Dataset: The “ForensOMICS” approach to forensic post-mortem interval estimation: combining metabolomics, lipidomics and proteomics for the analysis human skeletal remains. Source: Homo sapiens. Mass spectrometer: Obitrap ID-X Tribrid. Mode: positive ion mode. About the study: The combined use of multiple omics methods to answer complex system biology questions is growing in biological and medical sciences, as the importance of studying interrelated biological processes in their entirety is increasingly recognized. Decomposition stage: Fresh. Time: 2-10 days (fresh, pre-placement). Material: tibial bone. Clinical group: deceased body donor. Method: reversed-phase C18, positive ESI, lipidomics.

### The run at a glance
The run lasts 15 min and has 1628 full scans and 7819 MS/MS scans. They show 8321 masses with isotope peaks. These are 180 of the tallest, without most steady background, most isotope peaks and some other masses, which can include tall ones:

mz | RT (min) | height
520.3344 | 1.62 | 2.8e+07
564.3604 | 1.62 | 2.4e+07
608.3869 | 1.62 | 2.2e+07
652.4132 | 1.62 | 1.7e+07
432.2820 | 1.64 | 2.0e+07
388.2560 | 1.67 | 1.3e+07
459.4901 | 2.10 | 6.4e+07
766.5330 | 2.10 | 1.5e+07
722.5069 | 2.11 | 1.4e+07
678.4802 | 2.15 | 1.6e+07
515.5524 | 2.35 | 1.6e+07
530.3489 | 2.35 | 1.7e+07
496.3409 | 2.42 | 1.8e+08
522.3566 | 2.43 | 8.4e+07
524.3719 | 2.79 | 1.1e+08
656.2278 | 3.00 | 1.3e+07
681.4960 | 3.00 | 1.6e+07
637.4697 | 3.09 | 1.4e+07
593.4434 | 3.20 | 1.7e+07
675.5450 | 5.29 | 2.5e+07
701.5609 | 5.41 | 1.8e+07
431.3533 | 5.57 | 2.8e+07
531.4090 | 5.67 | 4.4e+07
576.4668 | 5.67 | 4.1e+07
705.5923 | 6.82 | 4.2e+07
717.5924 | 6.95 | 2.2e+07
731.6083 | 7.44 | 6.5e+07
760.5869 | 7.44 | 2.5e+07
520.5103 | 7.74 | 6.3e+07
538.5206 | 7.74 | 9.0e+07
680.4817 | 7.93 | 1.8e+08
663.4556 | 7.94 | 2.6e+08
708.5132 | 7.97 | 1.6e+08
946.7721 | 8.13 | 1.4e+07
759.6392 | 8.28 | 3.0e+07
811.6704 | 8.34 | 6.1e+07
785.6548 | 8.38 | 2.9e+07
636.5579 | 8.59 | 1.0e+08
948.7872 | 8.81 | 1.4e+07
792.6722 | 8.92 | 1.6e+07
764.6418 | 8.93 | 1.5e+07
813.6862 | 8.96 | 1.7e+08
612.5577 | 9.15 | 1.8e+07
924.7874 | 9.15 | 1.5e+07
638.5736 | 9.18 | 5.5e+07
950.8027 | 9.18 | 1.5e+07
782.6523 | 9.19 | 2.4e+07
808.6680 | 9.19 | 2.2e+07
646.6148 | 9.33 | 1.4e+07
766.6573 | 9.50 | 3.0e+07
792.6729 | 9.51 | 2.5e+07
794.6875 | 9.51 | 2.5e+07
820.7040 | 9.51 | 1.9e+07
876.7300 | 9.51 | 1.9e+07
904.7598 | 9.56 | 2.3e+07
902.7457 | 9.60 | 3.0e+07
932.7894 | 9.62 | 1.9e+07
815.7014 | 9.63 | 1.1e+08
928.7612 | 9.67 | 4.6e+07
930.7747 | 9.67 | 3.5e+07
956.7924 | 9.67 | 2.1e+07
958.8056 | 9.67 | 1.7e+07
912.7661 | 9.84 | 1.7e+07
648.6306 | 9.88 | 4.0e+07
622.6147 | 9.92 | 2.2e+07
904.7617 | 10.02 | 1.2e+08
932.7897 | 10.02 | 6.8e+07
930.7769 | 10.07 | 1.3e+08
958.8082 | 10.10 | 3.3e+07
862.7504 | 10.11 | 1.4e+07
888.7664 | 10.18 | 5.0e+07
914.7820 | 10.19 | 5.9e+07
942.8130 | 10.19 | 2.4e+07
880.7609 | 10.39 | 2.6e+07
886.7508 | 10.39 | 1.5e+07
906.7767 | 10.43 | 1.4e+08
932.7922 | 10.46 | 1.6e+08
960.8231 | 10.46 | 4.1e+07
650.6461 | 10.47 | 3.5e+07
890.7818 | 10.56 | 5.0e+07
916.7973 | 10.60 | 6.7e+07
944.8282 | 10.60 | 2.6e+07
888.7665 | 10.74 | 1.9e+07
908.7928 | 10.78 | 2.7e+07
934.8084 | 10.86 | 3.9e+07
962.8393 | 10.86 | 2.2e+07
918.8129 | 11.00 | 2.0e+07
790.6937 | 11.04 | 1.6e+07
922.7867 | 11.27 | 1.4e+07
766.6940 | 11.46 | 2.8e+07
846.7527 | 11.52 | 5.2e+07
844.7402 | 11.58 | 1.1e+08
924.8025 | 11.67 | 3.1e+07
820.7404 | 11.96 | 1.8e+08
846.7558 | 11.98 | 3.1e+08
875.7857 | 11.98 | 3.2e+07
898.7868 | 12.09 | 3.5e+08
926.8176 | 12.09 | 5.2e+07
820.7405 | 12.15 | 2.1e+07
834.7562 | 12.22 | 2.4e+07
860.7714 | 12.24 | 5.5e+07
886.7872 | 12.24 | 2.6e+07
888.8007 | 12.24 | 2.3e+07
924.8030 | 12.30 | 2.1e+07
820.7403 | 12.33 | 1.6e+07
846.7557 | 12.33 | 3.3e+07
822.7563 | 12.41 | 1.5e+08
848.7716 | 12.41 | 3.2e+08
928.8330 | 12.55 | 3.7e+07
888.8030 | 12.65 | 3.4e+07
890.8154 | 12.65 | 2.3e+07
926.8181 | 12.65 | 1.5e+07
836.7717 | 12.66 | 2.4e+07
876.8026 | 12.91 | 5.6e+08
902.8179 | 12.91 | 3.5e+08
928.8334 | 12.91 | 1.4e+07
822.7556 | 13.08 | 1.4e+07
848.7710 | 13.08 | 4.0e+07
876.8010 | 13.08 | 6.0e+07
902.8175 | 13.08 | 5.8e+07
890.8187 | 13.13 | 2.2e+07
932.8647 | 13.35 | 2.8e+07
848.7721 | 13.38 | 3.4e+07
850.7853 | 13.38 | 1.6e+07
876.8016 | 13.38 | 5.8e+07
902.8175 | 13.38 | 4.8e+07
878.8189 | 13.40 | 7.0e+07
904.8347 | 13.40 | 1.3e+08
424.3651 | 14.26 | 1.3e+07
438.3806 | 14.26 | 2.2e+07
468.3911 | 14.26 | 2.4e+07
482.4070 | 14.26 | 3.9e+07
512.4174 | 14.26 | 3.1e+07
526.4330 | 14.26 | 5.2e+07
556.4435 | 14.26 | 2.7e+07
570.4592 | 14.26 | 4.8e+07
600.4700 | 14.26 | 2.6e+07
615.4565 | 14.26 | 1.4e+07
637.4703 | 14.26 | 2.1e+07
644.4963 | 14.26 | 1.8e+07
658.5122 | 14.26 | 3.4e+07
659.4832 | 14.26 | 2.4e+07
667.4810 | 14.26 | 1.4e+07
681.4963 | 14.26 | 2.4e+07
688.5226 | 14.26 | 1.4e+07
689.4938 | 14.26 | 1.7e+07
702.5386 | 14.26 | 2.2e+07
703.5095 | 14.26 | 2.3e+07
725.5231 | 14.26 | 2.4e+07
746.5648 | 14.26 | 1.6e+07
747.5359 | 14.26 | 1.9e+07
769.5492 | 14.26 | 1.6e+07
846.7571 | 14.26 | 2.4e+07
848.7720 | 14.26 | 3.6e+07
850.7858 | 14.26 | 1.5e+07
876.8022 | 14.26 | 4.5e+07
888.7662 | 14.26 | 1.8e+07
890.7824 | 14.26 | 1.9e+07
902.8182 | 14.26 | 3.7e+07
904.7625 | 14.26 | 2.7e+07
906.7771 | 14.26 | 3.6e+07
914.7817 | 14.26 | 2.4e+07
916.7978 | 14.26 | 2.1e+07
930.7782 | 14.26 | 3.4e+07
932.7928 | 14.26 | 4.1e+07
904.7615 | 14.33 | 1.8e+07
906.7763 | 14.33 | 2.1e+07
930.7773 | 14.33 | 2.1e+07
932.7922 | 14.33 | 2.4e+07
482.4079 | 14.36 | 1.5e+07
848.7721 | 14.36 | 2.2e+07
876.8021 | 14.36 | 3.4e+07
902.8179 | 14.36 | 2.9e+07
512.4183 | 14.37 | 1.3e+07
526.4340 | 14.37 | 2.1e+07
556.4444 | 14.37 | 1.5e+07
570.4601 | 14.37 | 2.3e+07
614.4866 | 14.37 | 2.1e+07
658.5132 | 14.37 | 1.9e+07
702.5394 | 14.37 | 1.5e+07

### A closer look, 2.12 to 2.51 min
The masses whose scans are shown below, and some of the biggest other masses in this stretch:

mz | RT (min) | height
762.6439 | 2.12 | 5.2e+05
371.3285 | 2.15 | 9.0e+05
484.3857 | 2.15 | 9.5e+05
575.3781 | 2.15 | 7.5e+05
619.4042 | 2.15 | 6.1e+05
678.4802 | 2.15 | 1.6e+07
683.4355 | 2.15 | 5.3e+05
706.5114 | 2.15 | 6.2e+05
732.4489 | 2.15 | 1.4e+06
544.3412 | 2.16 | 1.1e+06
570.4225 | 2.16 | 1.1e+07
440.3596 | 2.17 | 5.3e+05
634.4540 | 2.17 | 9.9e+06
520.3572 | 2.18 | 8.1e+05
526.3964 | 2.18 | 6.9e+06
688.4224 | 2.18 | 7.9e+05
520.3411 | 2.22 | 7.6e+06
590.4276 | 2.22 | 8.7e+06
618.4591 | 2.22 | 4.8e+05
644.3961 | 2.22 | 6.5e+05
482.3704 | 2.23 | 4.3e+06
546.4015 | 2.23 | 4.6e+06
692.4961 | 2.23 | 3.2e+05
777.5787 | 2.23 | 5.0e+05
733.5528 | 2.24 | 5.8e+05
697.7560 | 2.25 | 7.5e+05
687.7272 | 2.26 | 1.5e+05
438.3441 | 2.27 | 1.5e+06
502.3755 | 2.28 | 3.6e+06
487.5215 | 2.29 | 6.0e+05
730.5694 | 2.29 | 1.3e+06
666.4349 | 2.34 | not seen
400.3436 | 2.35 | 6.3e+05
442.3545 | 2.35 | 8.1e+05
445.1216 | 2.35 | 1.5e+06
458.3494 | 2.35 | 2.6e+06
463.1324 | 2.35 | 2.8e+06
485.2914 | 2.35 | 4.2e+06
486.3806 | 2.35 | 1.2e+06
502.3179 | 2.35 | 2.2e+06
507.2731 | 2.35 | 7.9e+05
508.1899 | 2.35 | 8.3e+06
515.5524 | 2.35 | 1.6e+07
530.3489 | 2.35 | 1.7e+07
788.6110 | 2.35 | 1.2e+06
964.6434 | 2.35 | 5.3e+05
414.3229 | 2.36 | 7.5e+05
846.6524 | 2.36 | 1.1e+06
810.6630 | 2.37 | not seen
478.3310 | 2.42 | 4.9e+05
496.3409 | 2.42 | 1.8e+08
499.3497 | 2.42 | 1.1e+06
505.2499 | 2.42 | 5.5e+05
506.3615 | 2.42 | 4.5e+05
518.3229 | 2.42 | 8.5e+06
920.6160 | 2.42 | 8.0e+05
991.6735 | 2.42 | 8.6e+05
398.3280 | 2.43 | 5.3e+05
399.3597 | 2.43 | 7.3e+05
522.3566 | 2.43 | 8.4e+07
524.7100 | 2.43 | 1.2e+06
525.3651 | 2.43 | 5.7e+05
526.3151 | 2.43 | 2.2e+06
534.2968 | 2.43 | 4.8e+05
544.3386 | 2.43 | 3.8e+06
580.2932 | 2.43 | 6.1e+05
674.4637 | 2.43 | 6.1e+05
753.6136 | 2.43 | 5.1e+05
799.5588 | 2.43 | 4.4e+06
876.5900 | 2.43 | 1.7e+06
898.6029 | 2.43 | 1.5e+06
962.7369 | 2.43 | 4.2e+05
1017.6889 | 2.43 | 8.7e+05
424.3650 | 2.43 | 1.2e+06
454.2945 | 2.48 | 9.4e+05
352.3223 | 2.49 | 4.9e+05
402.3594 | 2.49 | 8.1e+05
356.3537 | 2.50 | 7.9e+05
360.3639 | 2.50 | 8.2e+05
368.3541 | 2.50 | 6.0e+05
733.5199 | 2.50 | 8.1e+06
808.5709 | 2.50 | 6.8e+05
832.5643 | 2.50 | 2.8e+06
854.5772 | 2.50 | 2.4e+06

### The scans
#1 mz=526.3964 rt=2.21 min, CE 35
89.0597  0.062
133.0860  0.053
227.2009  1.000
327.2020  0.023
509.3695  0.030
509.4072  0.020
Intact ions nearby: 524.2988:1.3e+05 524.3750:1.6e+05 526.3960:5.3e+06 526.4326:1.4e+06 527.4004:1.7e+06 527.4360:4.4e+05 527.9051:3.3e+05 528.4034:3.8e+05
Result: Likely CCCCCCCCCCCC(=O)OCCOCCOCCOCCOCCOCCOCCO or a close isomer (C26H52O9, [M+NH4]+). (p = 0.72). Class: Fatty Acyls.
Peak formulas, by exact mass:
- 89.0597 C4H9O2+
- 227.2009 C14H27O2+

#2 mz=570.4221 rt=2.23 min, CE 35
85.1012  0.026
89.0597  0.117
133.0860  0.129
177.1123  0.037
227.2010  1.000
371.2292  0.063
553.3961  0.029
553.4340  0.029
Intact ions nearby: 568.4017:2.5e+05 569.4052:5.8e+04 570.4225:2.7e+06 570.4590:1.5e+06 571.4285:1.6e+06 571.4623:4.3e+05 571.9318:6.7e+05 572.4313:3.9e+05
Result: Likely CCCCCCCCCCCC(=O)OCCOCCOCCOCCOCCOCCOCCOCCO or a close isomer (C28H56O10, [M+NH4]+). (p = 0.74). Class: Fatty Acyls.
Peak formulas, by exact mass:
- 89.0597 C4H9O2+
- 227.2010 C14H27O2+
- 371.2292 C16H35O9+

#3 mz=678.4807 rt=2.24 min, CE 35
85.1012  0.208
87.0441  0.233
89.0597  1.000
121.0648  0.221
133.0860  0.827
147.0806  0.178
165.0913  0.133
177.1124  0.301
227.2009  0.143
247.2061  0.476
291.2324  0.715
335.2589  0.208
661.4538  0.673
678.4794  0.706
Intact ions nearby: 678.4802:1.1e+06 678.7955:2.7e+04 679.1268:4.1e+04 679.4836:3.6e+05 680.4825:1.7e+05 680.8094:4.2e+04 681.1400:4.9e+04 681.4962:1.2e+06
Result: Tentatively CCCCCCCCCc1ccc(OCCOCCOCCOCCOCCOCCOCCOCCOCCOCCO)cc1 or a related isomer (C35H64O11, [M+NH4]+). (p = 0.52).
Ranked candidates for C35H64O11 [M+NH4]+:
- CCCCCCCCCc1ccc(OCCOCCOCCOCCOCCOCCOCCOCCOCCOCCO)cc1: 0.18
- CCCCCCC(C)(C)c1ccc(OCCOCCOCCOCCOCCOCCOCCOCCOCCOCCO)cc1: 0.14
- CC(C)CC(C)CC(C)c1ccc(OCCOCCOCCOCCOCCOCCOCCOCCOCCOCCO)cc1: 0.06
- something else: 0.62
Peak formulas, by exact mass:
- 85.1012 C6H13+
- 87.0441 C4H7O2+
- 89.0597 C4H9O2+
- 121.0648 C8H9O+
- 147.0806 C10H11O+
- 165.0913 C10H13O2+
- 177.1124 C8H17O4+
- 227.2009 C14H27O2+
- 247.2061 C17H27O+
- 291.2324 C19H31O2+
- 335.2589 C21H35O3+
- 661.4538 C35H65O11+ (loss of NH3)
- 678.4794 precursor

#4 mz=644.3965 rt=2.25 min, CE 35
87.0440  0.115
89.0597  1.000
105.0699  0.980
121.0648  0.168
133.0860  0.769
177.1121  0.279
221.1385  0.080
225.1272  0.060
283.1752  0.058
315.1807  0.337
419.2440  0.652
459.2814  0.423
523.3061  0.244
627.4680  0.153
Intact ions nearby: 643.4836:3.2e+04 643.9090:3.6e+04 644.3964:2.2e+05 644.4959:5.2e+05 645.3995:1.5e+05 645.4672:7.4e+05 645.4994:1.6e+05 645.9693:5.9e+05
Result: Fragments with one fitting formula: 121.0648 C8H9O+, 105.0699 C8H9+, 89.0597 C4H9O2+, 87.0440 C4H7O2+. The spectrum may be mixed.

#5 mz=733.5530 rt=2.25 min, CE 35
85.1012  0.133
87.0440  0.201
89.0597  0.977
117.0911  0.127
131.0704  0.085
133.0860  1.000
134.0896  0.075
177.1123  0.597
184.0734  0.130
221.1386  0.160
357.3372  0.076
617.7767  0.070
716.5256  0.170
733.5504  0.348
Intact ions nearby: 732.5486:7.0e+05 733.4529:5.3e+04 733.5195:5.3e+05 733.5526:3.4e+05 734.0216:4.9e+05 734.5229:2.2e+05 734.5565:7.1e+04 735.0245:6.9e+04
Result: Fragments with one fitting formula: 131.0704 C6H11O3+, 117.0911 C6H13O2+, 89.0597 C4H9O2+, 87.0440 C4H7O2+, 85.1012 C6H13+. Tentative formulas, best first: C39H78N2O8P+, score 0.27. The spectrum may be mixed.

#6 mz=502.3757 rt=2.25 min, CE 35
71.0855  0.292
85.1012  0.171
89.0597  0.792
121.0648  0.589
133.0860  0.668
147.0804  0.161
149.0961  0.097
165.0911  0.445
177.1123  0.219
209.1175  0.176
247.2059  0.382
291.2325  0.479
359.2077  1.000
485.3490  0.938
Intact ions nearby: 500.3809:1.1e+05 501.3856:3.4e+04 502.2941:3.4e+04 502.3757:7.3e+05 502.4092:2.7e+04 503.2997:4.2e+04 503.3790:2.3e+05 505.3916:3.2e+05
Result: Likely formula C27H48O7 ([M+NH4]+, ion C27H52NO7+). (p = 0.99). Class: Benzene and substituted derivatives.
Ranked candidates for C27H48O7 [M+NH4]+:
- CCCCCCC(C)(C)c1ccc(OCCOCCOCCOCCOCCOCCO)cc1: 0.21
- CCCCCCCCCc1ccc(OCCOCCOCCOCCOCCOCCO)cc1: 0.14
- something else: 0.65
Peak formulas, by exact mass:
- 71.0855 C5H11+
- 85.1012 C6H13+
- 121.0648 C8H9O+
- 147.0804 C10H11O+
- 149.0961 C10H13O+
- 165.0911 C10H13O2+
- 209.1175 C12H17O3+
- 247.2059 C17H27O+
- 359.2077 C18H31O7+
- 485.3490 C27H49O7+ (loss of NH3)

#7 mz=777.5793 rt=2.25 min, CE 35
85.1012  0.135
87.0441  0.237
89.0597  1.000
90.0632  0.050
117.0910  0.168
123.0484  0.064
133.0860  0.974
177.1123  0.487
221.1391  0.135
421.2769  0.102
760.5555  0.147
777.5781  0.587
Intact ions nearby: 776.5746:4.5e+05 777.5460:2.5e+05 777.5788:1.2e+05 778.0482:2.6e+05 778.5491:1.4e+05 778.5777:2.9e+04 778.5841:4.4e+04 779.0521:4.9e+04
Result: Fragments with one fitting formula: 117.0910 C6H13O2+, 89.0597 C4H9O2+, 87.0441 C4H7O2+, 85.1012 C6H13+. The spectrum may be mixed.

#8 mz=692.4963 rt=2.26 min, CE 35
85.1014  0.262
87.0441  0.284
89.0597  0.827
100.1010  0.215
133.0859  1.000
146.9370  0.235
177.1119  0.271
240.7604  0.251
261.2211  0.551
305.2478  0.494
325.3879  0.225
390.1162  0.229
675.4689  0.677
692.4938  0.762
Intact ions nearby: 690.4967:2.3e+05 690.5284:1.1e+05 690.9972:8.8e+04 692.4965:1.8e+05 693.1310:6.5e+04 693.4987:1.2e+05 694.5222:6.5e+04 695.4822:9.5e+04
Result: Neutral losses: NH3 to 675.4689. Tentative formulas, best first: C36H70NO11+, score 0.88. Top candidate: [M+NH4]+ of C36H66O11. If C36H70NO11+: assigned ions: 675.4689 C36H67O11+, 305.2478 C20H33O2+, 261.2211 C18H29O+, 177.1119 C8H17O4+, 89.0597 C4H9O2+, 87.0441 C4H7O2+, 85.1014 C6H13+.

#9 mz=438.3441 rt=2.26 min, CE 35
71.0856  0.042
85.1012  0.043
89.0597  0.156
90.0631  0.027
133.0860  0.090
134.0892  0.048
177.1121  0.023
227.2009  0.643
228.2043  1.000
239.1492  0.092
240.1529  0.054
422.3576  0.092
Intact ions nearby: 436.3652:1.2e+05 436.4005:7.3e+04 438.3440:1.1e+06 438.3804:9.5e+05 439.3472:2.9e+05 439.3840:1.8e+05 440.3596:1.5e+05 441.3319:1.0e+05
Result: Likely formula C22H44O7 ([M+NH4]+, ion C22H48NO7+). Much of the strong signal is not assigned to this ion.

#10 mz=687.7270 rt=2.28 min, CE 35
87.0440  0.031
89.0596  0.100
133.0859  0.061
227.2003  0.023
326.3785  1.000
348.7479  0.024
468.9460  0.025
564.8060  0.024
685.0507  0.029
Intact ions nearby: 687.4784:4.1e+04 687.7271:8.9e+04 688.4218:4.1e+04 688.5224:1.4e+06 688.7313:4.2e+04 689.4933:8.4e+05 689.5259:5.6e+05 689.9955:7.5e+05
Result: Fragments with one fitting formula: 89.0596 C4H9O2+.

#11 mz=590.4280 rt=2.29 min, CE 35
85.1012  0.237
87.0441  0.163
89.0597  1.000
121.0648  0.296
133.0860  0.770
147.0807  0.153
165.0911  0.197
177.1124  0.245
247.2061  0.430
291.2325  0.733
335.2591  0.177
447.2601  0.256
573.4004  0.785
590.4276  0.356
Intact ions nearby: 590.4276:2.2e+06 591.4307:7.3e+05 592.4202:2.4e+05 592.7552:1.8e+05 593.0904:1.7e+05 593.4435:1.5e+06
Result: Tentatively CCCCCCCCCc1ccc(OCCOCCOCCOCCOCCOCCOCCOCCO)cc1 or a related isomer (C31H56O9, [M+NH4]+). (p = 0.52).
Ranked candidates for C31H56O9 [M+NH4]+:
- CCCCCCCCCc1ccc(OCCOCCOCCOCCOCCOCCOCCOCCO)cc1: 0.42
- CCCCCCC(C)(C)c1ccc(OCCOCCOCCOCCOCCOCCOCCOCCO)cc1: 0.07
- CCC(C)CCC(CC)c1ccc(OCCOCCOCCOCCOCCOCCOCCOCCO)cc1: 0.03
- something else: 0.48
Peak formulas, by exact mass:
- 85.1012 C6H13+
- 87.0441 C4H7O2+
- 121.0648 C8H9O+
- 147.0807 C10H11O+
- 165.0911 C10H13O2+
- 247.2061 C17H27O+
- 291.2325 C19H31O2+
- 447.2601 C22H39O9+
- 573.4004 C31H57O9+ (loss of NH3)
- 590.4276 precursor

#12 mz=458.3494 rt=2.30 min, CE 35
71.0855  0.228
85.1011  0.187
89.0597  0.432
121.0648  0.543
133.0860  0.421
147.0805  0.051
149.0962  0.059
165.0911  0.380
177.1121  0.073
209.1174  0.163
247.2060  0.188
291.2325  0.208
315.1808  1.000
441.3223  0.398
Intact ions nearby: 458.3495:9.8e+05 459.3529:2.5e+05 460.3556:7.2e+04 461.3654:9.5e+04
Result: Likely formula C25H44O6 ([M+NH4]+, ion C25H48NO6+). (p = 0.99).
Ranked candidates for C25H44O6 [M+NH4]+:
- CCCCCCC(C)(C)c1ccc(OCCOCCOCCOCCOCCO)cc1: 0.28
- CCCCCCCCCc1ccc(OCCOCCOCCOCCOCCO)cc1: 0.14
- something else: 0.58
Peak formulas, by exact mass:
- 71.0855 C5H11+
- 85.1011 C6H13+
- 121.0648 C8H9O+
- 147.0805 C10H11O+
- 149.0962 C10H13O+
- 165.0911 C10H13O2+
- 209.1174 C12H17O3+
- 247.2060 C17H27O+
- 315.1808 C16H27O6+
- 441.3223 C25H45O6+ (loss of NH3)

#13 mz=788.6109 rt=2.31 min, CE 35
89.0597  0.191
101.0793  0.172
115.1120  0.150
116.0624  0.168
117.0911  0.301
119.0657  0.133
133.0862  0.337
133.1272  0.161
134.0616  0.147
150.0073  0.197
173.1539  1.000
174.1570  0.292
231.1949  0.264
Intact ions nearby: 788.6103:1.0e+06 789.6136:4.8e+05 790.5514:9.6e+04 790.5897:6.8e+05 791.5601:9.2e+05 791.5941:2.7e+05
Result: Tentative composition C40H86NO13+. (p = 0.52).
Ranked candidates for C40H82O13 [M+NH4]+:
- CCCCCCCCCCCCCCCCOCCOCCOCCOCCOCCOCCOCCOCCOCCOCCOCCOCCO: 0.22
- CCCCOCC(C)OCC(C)OCC(C)OCC(C)OCC(C)OCC(C)OCC(C)OCC(C)OCC(C)OCC(C)OCC(C)OCC(C)O: 0.04
- something else: 0.74
Peak formulas, by exact mass:
- 89.0597 C4H9O2+
- 115.1120 C7H15O+
- 116.0624 C9H8+•
- 117.0911 C6H13O2+
- 173.1539 C10H21O2+
- 231.1949 C13H27O3+

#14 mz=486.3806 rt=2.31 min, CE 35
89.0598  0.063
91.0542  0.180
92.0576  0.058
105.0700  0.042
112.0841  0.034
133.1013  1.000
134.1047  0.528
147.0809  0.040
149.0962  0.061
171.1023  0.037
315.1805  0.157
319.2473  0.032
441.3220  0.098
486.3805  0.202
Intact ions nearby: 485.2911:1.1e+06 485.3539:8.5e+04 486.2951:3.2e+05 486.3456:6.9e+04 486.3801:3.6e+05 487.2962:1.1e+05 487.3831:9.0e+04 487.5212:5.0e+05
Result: Fragments with one fitting formula: 149.0962 C10H13O+, 91.0542 C7H7+, 89.0598 C4H9O2+. The spectrum may be mixed.

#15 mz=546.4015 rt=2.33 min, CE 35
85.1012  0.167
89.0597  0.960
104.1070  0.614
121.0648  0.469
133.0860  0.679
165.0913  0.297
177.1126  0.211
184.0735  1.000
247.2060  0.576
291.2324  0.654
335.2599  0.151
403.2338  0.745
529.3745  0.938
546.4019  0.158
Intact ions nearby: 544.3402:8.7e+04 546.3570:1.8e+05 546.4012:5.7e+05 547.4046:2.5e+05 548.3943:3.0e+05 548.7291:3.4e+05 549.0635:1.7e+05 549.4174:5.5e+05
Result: Neutral losses: NH3 to 529.3745. Fragments with one fitting formula: 121.0648 C8H9O+, 104.1070 C5H14NO+, 89.0597 C4H9O2+, 85.1012 C6H13+.

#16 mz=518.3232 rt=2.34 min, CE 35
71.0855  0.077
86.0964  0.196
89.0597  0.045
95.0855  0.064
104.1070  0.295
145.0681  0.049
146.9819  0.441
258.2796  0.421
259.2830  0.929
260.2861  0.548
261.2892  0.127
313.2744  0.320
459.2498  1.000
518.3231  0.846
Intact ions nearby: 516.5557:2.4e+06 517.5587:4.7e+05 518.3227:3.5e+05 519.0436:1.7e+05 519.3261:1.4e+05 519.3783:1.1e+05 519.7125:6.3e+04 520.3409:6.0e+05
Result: A weak lead: PC O-16:0, C24H50NO7P, [M+Na]+. (p = 0.59).
Peak formulas, by exact mass:
- 71.0855 C5H11+
- 86.0964 C5H12N+
- 95.0855 C7H11+
- 104.1070 C5H14NO+
- 146.9819 C2H5NaO4P+
- 258.2796 C16H36NO+
- 313.2744 C19H37O3+
- 459.2498 C21H41NaO7P+ (loss of C3H9N)
- 518.3231 precursor

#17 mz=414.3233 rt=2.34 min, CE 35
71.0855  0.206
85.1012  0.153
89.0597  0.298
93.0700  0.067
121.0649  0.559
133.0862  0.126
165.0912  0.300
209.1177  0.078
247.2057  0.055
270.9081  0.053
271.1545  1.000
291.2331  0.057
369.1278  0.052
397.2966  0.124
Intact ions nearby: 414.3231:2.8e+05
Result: Likely formula C23H40O5 ([M+NH4]+, ion C23H44NO5+). (p = 0.97).
Peak formulas, by exact mass:
- 71.0855 C5H11+
- 85.1012 C6H13+
- 93.0700 C7H9+
- 121.0649 C8H9O+
- 165.0912 C10H13O2+
- 209.1177 C12H17O3+
- 271.1545 C14H23O5+
- 397.2966 C23H41O5+ (loss of NH3)

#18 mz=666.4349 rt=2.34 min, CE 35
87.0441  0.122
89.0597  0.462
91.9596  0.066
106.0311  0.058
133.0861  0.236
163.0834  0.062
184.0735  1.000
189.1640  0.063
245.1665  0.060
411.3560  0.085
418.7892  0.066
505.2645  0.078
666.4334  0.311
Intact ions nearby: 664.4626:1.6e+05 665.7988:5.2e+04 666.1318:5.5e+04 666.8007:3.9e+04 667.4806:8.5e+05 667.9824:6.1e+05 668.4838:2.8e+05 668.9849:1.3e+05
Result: Tentative composition C33H65NO10P+. (p = 0.77). Class: Glycerophospholipids.
Peak formulas, by exact mass:
- 87.0441 C4H7O2+
- 89.0597 C4H9O2+
- 184.0735 C5H15NO4P+
- 189.1640 C14H21+
- 666.4334 precursor

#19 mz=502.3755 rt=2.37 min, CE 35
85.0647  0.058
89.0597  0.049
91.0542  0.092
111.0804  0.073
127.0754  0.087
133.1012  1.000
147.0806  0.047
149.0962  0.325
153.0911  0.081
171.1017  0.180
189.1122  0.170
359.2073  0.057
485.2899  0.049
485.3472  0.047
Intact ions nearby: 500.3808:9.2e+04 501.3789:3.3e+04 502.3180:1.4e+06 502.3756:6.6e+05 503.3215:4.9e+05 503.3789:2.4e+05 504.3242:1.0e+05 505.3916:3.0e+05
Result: Tentative composition C27H52NO7+. (p = 0.59) The spectrum may be mixed.
Ranked candidates for C27H48O7 [M+NH4]+:
- CCCCCCCCCc1ccc(OCCOCCOCCOCCOCCOCCO)cc1: 0.41
- something else: 0.59
Peak formulas, by exact mass:
- 85.0647 C5H9O+
- 91.0542 C7H7+
- 111.0804 C7H11O+
- 127.0754 C7H11O2+
- 147.0806 C10H11O+
- 149.0962 C10H13O+
- 153.0911 C9H13O2+
- 171.1017 C9H15O3+
- 189.1122 C9H17O4+
- 359.2073 C18H31O7+
- 485.3472 C27H49O7+ (loss of NH3)

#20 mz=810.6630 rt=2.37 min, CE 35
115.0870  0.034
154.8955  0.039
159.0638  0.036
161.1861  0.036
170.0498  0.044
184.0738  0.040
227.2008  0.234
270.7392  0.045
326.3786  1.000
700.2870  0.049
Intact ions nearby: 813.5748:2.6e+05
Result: Tentative composition C51H88NO6+. (p = 0.73).
Peak formulas, by exact mass:
- 227.2008 C14H27O2+
- 326.3786 C22H48N+

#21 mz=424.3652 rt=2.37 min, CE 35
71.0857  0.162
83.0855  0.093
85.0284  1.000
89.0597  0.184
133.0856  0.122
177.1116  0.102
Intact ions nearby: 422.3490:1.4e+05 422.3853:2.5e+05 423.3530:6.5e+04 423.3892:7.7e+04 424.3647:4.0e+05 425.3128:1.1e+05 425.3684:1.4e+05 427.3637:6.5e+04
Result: Tentatively Laureth-5, CCCCCCCCCCCCOCCOCCOCCOCCOCCO or a related isomer (C22H46O6, [M+NH4]+). A better scan would help confirm this. (p = 0.67).
Ranked candidates for C22H46O6 [M+NH4]+:
- Laureth-5, CCCCCCCCCCCCOCCOCCOCCOCCOCCO: 0.37
- CCCCCCCCCCC(C)OCCOCCOCCOCCOCCO: 0.05
- CCCCCCCCC(C)CCOCCOCCOCCOCCOCCO: 0.04
- something else: 0.54
Peak formulas, by exact mass:
- 71.0857 C5H11+
- 83.0855 C6H11+
- 85.0284 C4H5O2+

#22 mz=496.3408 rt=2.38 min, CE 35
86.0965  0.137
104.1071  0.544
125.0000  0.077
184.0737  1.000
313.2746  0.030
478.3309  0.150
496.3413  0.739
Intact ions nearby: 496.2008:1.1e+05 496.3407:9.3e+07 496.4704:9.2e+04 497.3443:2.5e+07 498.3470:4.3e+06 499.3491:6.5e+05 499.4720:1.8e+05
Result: Elutes with scan 16, and together they fit one molecule, C24H50NO7P, as [M+Na]+ there and [M+H]+ here. lysophosphatidylcholine; LPC 16:0; C24H50NO7P; [M+H]+. The spectrum gives chain length, not branching or attachment site.
Peak formulas, by exact mass:
- 86.0965 C5H12N+
- 104.1071 C5H14NO+
- 125.0000 C2H6O4P+
- 184.0737 C5H15NO4P+
- 478.3309 C24H49NO6P+ (loss of H2O)
- 496.3413 precursor

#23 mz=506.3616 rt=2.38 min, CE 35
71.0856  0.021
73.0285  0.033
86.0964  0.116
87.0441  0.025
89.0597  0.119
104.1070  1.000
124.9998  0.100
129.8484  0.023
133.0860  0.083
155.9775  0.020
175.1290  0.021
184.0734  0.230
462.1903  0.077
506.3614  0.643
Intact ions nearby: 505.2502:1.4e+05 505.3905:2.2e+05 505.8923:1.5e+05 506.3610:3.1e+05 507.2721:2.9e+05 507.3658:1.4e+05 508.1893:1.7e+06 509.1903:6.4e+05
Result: Likely the lipid LPC O-18:2 (C26H52NO6P, [M+H]+). (p = 0.75).
Peak formulas, by exact mass:
- 86.0964 C5H12N+
- 104.1070 C5H14NO+
- 124.9998 C2H6O4P+
- 184.0734 C5H15NO4P+
- 506.3614 precursor

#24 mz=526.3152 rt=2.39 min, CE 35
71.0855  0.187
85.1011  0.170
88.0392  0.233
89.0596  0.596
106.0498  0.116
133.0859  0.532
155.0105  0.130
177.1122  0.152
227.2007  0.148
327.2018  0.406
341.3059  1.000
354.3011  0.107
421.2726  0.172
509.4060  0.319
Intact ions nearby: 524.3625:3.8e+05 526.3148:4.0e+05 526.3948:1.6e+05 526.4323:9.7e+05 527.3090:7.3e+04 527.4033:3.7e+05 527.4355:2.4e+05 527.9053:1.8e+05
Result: A weak lead: LPS 18:0, C24H48NO9P, [M+H]+. (p = 0.51) The spectrum may be mixed.
Peak formulas, by exact mass:
- 71.0855 C5H11+
- 85.1011 C6H13+
- 88.0392 C3H6NO2+
- 89.0596 C4H9O2+
- 106.0498 C3H8NO3+
- 155.0105 C3H8O5P+
- 177.1122 C8H17O4+
- 227.2007 C14H27O2+
- 341.3059 C21H41O3+
- 354.3011 C21H40NO3+
- 421.2726 C21H42O6P+

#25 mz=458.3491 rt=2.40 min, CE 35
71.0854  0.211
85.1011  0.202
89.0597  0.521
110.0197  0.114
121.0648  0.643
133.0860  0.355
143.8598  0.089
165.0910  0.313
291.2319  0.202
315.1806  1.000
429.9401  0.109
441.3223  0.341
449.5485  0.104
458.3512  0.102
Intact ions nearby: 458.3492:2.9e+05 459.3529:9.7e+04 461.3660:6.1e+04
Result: Likely formula C25H44O6 ([M+NH4]+, ion C25H48NO6+). (p = 0.96). Class: Benzene and substituted derivatives.
Ranked candidates for C25H44O6 [M+NH4]+:
- CCCCCCC(C)(C)c1ccc(OCCOCCOCCOCCOCCO)cc1: 0.28
- CCCCCCCCCc1ccc(OCCOCCOCCOCCOCCO)cc1: 0.14
- something else: 0.58
Peak formulas, by exact mass:
- 71.0854 C5H11+
- 85.1011 C6H13+
- 121.0648 C8H9O+
- 165.0910 C10H13O2+
- 315.1806 C16H27O6+
- 441.3223 C25H45O6+ (loss of NH3)
- 458.3512 precursor

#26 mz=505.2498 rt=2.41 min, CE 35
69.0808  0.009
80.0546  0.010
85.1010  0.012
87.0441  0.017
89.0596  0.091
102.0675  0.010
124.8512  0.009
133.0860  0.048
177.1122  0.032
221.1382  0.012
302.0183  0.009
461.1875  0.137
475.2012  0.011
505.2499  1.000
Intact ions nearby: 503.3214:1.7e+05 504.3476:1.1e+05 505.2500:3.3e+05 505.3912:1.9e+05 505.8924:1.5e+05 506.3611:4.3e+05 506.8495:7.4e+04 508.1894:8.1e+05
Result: Tentative formulas, best first: C20H41O14+, score 0.69. Top candidate: [M+H]+ of C20H40O14. If C20H41O14+: fragment formulas: 475.2012 C18H35O14+, 461.1875 C17H33O14+, 221.1382 C10H21O5+, 177.1122 C8H17O4+, 89.0596 C4H9O2+, 87.0441 C4H7O2+, 85.1010 C6H13+. The spectrum may be mixed.

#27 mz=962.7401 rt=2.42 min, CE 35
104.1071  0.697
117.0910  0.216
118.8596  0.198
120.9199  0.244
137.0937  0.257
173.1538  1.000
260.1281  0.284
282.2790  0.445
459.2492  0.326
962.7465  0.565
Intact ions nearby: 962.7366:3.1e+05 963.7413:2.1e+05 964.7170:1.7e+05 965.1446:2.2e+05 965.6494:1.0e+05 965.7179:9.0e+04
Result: Fragments with one fitting formula: 173.1538 C10H21O2+, 117.0910 C6H13O2+, 104.1071 C5H14NO+.

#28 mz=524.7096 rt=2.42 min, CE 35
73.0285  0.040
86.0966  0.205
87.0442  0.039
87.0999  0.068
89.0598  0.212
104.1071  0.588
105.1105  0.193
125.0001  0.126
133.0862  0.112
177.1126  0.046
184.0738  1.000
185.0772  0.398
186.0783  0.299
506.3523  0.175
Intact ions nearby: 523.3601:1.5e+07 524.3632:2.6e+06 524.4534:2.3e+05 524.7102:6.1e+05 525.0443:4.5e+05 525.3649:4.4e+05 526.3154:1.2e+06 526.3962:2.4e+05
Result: Fragments with one fitting formula: 104.1071 C5H14NO+, 89.0598 C4H9O2+, 86.0966 C5H12N+. The spectrum may be mixed.

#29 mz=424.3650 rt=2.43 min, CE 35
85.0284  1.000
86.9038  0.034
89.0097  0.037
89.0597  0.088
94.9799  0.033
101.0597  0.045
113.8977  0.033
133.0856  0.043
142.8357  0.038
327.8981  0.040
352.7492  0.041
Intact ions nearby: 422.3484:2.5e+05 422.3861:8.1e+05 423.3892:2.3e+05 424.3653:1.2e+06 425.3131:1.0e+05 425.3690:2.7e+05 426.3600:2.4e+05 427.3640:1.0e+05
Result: Tentatively Laureth-5, CCCCCCCCCCCCOCCOCCOCCOCCOCCO or a related isomer (C22H46O6, [M+NH4]+). (p = 0.67). Class: Organooxygen compounds. A better scan would help confirm this.
Ranked candidates for C22H46O6 [M+NH4]+:
- Laureth-5, CCCCCCCCCCCCOCCOCCOCCOCCOCCO: 0.37
- CCCCCCCCCCC(C)OCCOCCOCCOCCOCCO: 0.05
- CCCCCCCCC(C)CCOCCOCCOCCOCCOCCO: 0.04
- something else: 0.54
Peak formulas, by exact mass:
- 85.0284 C4H5O2+
- 101.0597 C5H9O2+

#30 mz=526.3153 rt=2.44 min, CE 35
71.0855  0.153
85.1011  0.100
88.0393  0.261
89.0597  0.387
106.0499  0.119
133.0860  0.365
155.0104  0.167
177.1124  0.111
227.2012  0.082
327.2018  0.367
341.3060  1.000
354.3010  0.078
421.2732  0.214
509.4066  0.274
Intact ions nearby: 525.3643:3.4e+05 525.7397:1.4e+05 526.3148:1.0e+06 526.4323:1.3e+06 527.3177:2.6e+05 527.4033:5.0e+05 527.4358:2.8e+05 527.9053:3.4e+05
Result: A weak lead: LPS 18:0, C24H48NO9P, [M+H]+. (p = 0.50) The spectrum may be mixed.
Peak formulas, by exact mass:
- 71.0855 C5H11+
- 85.1011 C6H13+
- 88.0393 C3H6NO2+
- 89.0597 C4H9O2+
- 106.0499 C3H8NO3+
- 155.0104 C3H8O5P+
- 177.1124 C8H17O4+
- 227.2012 C14H27O2+
- 341.3060 C21H41O3+
- 354.3010 C21H40NO3+
- 421.2732 C21H42O6P+

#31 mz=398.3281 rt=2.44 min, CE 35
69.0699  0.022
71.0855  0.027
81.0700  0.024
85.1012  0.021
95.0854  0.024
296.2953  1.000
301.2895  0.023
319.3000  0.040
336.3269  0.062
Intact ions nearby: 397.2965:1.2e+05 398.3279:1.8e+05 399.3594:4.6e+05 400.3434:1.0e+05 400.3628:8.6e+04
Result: Tentative composition C23H44NO4+. (p = 0.56).
Peak formulas, by exact mass:
- 296.2953 C19H38NO+
- 319.3000 C22H39O+ (loss of CH5NO3)
- 336.3269 C22H42NO+ (loss of CH2O3)

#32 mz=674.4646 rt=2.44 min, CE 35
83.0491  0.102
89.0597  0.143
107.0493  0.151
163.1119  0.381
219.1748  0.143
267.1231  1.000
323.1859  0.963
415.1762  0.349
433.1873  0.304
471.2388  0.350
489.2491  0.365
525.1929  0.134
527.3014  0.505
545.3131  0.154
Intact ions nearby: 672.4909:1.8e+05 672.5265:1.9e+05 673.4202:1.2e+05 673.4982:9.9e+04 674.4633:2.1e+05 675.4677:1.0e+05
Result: Tentatively CC(C)(C)c1cc(CCC(=O)OCC(CO)(CO)COC(=O)CCc2cc(C(C)(C)C)c(O)c(C(C)(C)C)c2)cc(C(C)(C)C)c1O or a related isomer (C39H60O8, [M+NH4]+). (p = 0.52). Class: Benzene and substituted derivatives.
Ranked candidates for C39H60O8 [M+NH4]+:
- CC(C)(C)c1cc(CCC(=O)OCC(CO)(CO)COC(=O)CCc2cc(C(C)(C)C)c(O)c(C(C)(C)C)c2)cc(C(C)(C)C)c1O: 0.45
- something else: 0.55
Peak formulas, by exact mass:
- 83.0491 C5H7O+
- 107.0493 C7H7O+
- 163.1119 C11H15O+
- 219.1748 C15H23O+
- 267.1231 C14H19O5+
- 323.1859 C18H27O5+
- 433.1873 C23H29O8+
- 489.2491 C27H37O8+
- 545.3131 C31H45O8+

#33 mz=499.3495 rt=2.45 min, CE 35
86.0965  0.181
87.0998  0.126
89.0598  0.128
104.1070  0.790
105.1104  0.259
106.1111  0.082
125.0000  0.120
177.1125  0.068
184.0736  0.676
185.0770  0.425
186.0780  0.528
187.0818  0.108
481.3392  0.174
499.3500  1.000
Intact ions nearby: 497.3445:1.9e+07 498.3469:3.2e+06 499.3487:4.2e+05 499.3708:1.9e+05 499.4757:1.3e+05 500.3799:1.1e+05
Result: Neutral losses: H2O to 481.3392. Fragments with one fitting formula: 104.1070 C5H14NO+, 89.0598 C4H9O2+, 86.0965 C5H12N+.

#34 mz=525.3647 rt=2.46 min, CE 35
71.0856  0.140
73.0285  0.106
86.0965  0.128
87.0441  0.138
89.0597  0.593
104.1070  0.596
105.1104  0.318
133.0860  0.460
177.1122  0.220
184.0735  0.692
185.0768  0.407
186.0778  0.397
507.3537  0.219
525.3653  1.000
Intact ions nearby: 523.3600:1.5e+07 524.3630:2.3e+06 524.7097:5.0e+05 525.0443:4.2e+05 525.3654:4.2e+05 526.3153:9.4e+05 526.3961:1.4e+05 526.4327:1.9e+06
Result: Neutral losses: H2O to 507.3537. Fragments with one fitting formula: 104.1070 C5H14NO+, 89.0597 C4H9O2+, 87.0441 C4H7O2+, 86.0965 C5H12N+, 73.0285 C3H5O2+, 71.0856 C5H11+. The spectrum may be mixed.

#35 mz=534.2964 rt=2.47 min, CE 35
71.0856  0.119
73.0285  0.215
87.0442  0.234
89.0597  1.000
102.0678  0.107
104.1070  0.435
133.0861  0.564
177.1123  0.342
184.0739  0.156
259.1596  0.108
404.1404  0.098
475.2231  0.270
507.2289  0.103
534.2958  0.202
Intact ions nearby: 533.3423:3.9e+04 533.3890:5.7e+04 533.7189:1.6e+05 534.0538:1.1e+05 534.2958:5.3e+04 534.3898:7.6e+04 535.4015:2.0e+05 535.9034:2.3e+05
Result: Comes out with scan 22, and the two masses fit one molecule, C24H50NO7P, as [M+H]+ there and [M+K]+ here. A weak lead: LPC 16:0, C24H50NO7P, [M+K]+. Another ion of the same compound would help confirm this. (p = 0.67) The spectrum may be mixed.
Peak formulas, by exact mass:
- 71.0856 C5H11+
- 73.0285 C3H5O2+
- 87.0442 C4H7O2+
- 104.1070 C5H14NO+
- 475.2231 C21H41KO7P+ (loss of C3H9N)
- 534.2958 precursor

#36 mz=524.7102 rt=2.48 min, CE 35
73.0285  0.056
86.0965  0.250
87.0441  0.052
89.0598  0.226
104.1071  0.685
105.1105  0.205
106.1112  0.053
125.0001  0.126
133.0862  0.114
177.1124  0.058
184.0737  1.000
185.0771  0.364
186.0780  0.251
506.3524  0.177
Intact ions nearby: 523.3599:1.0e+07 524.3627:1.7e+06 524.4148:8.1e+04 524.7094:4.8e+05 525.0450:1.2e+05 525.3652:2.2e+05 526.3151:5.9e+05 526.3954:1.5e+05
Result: Fragments with one fitting formula: 104.1071 C5H14NO+, 89.0598 C4H9O2+, 87.0441 C4H7O2+, 86.0965 C5H12N+, 73.0285 C3H5O2+. The spectrum may be mixed.

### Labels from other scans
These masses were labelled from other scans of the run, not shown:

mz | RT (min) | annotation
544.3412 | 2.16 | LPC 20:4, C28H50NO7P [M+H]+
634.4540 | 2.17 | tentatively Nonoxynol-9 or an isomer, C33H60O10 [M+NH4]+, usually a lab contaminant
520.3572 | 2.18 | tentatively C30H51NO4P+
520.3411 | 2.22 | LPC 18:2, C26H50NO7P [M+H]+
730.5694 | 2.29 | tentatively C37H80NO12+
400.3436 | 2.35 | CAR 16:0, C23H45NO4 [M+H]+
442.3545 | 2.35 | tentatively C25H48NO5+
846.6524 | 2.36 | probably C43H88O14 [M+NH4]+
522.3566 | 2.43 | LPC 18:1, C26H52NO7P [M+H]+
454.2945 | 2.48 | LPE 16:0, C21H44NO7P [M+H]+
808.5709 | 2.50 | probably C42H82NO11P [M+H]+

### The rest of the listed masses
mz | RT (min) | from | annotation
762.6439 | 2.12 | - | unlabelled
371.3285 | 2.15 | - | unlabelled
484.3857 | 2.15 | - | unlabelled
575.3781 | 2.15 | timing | probably [M+Na]+ of the molecule that gives 570.4225 (likely CCCCCCCCCCCC(=O)OCCOCCOCCOCCOCCOCCOCCOCCO or an isomer), usually a lab contaminant
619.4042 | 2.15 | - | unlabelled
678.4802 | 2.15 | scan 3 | tentatively CCCCCCCCCc1ccc(OCCOCCOCCOCCOCCOCCOCCOCCOCCOCCO)cc1 or an isomer, C35H64O11 [M+NH4]+, usually a lab contaminant
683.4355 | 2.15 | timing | probably [M+Na]+ of the molecule that gives 678.4802 (C35H64O11), usually a lab contaminant
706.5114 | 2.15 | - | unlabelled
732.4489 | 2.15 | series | probably a PEG-type polymer or detergent, in a series with steps of C2H4O
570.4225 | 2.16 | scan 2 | likely CCCCCCCCCCCC(=O)OCCOCCOCCOCCOCCOCCOCCOCCO or an isomer, C28H56O10 [M+NH4]+, usually a lab contaminant
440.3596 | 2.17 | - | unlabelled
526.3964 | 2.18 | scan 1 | likely CCCCCCCCCCCC(=O)OCCOCCOCCOCCOCCOCCOCCO or an isomer, C26H52O9 [M+NH4]+, usually a lab contaminant
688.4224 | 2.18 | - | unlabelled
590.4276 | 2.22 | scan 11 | tentatively CCCCCCCCCc1ccc(OCCOCCOCCOCCOCCOCCOCCOCCO)cc1 or an isomer, C31H56O9 [M+NH4]+, usually a lab contaminant
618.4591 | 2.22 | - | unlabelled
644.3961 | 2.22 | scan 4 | unlabelled
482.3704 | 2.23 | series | probably a PEG-type polymer or detergent, in a series with steps of C2H4O
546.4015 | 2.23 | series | probably a PEG-type polymer or detergent, in a series with steps of C2H4O
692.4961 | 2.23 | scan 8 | unlabelled
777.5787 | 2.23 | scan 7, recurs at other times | unlabelled (perhaps background, or a peak's tail)
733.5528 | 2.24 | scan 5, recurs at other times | unlabelled (perhaps background, or a peak's tail)
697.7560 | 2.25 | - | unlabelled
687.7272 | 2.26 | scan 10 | unlabelled
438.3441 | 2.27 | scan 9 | probably C22H44O7 [M+NH4]+ (the spectrum may be mixed), in a PEG-type series, so probably a contaminant
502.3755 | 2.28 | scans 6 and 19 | probably C27H48O7 [M+NH4]+, in a PEG-type series, so probably a contaminant
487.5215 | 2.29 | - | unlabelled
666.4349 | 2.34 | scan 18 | tentatively C33H65NO10P+ (not in the survey scan, so doubtful)
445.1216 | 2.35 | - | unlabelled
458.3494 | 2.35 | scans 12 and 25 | probably C25H44O6 [M+NH4]+, in a PEG-type series, so probably a contaminant
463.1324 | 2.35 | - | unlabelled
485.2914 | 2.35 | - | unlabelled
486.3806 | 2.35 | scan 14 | unlabelled
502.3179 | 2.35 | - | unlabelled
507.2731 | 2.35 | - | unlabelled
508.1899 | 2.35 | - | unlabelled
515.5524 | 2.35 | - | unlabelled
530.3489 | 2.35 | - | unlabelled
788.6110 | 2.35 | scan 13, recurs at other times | tentatively C40H86NO13+ (perhaps background, or a peak's tail)
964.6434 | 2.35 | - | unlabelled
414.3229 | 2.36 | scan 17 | probably C23H40O5 [M+NH4]+
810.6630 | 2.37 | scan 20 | tentatively C51H88NO6+ (not in the survey scan, so doubtful)
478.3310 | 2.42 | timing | probably an in-source fragment of the molecule that gives 496.3409 (LPC 16:0)
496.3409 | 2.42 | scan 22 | LPC 16:0, C24H50NO7P [M+H]+
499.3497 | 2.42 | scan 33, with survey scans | probably an isotope peak of 496.3409
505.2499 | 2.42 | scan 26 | unlabelled
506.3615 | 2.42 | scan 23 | likely LPC O-18:2, C26H52NO6P [M+H]+
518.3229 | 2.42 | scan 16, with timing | probably [M+Na]+ of the molecule that gives 496.3409 (LPC 16:0)
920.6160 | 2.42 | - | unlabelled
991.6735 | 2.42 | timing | probably [2M+H]+ of the molecule that gives 496.3409 (LPC 16:0)
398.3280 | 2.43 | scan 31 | tentatively C23H44NO4+
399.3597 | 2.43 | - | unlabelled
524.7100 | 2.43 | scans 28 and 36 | unlabelled
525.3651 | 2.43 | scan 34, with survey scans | probably an isotope peak of 522.3566
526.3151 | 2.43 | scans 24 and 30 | tentatively LPS 18:0, C24H48NO9P [M+H]+ (the spectrum may be mixed)
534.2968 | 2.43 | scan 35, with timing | probably [M+K]+ of the molecule that gives 496.3409 (LPC 16:0)
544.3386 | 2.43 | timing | probably [M+Na]+ of the molecule that gives 522.3566 (LPC 18:1)
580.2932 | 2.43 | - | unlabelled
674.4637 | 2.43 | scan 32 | tentatively CC(C)(C)c1cc(CCC(=O)OCC(CO)(CO)COC(=O)CCc2cc(C(C)(C)C)c(O)c(C(C)(C)C)c2)cc(C(C)(C)C)c1O or an isomer, C39H60O8 [M+NH4]+, usually a lab contaminant
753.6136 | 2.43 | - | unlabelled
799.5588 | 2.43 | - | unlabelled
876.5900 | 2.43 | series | probably a PEG-type polymer or detergent, in a series with steps of C2H4O
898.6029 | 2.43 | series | probably a PEG-type polymer or detergent, in a series with steps of C2H4O
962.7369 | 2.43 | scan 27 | unlabelled
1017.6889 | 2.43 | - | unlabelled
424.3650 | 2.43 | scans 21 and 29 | tentatively Laureth-5 or an isomer, C22H46O6 [M+NH4]+, usually a lab contaminant
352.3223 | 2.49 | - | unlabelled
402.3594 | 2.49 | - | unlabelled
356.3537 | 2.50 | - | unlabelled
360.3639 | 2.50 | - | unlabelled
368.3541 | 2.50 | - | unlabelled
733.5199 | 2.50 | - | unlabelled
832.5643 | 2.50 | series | probably a PEG-type polymer or detergent, in a series with steps of C2H4O
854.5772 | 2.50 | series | probably a PEG-type polymer or detergent, in a series with steps of C2H4O

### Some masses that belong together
- At 2.15 min, 2 masses probably come from one molecule, tentatively CCCCCCCCCc1ccc(OCCOCCOCCOCCOCCOCCOCCOCCOCCOCCO)cc1 or an isomer (C35H64O11), usually a lab contaminant: 678.4802 [M+NH4]+ and 683.4355 [M+Na]+.
- At 2.16 min, 2 masses probably come from one molecule, likely CCCCCCCCCCCC(=O)OCCOCCOCCOCCOCCOCCOCCOCCO or an isomer (C28H56O10), usually a lab contaminant: 570.4225 [M+NH4]+ and 575.3781 [M+Na]+.
- At 2.42 min, 5 masses probably come from one molecule, LPC 16:0 (C24H50NO7P): 496.3409 [M+H]+, 518.3229 [M+Na]+, 534.2968 [M+K]+, 991.6735 [2M+H]+ and 478.3310 fragment.
- At 2.43 min, 2 masses probably come from one molecule, LPC 18:1 (C26H52NO7P): 522.3566 [M+H]+ and 544.3386 [M+Na]+.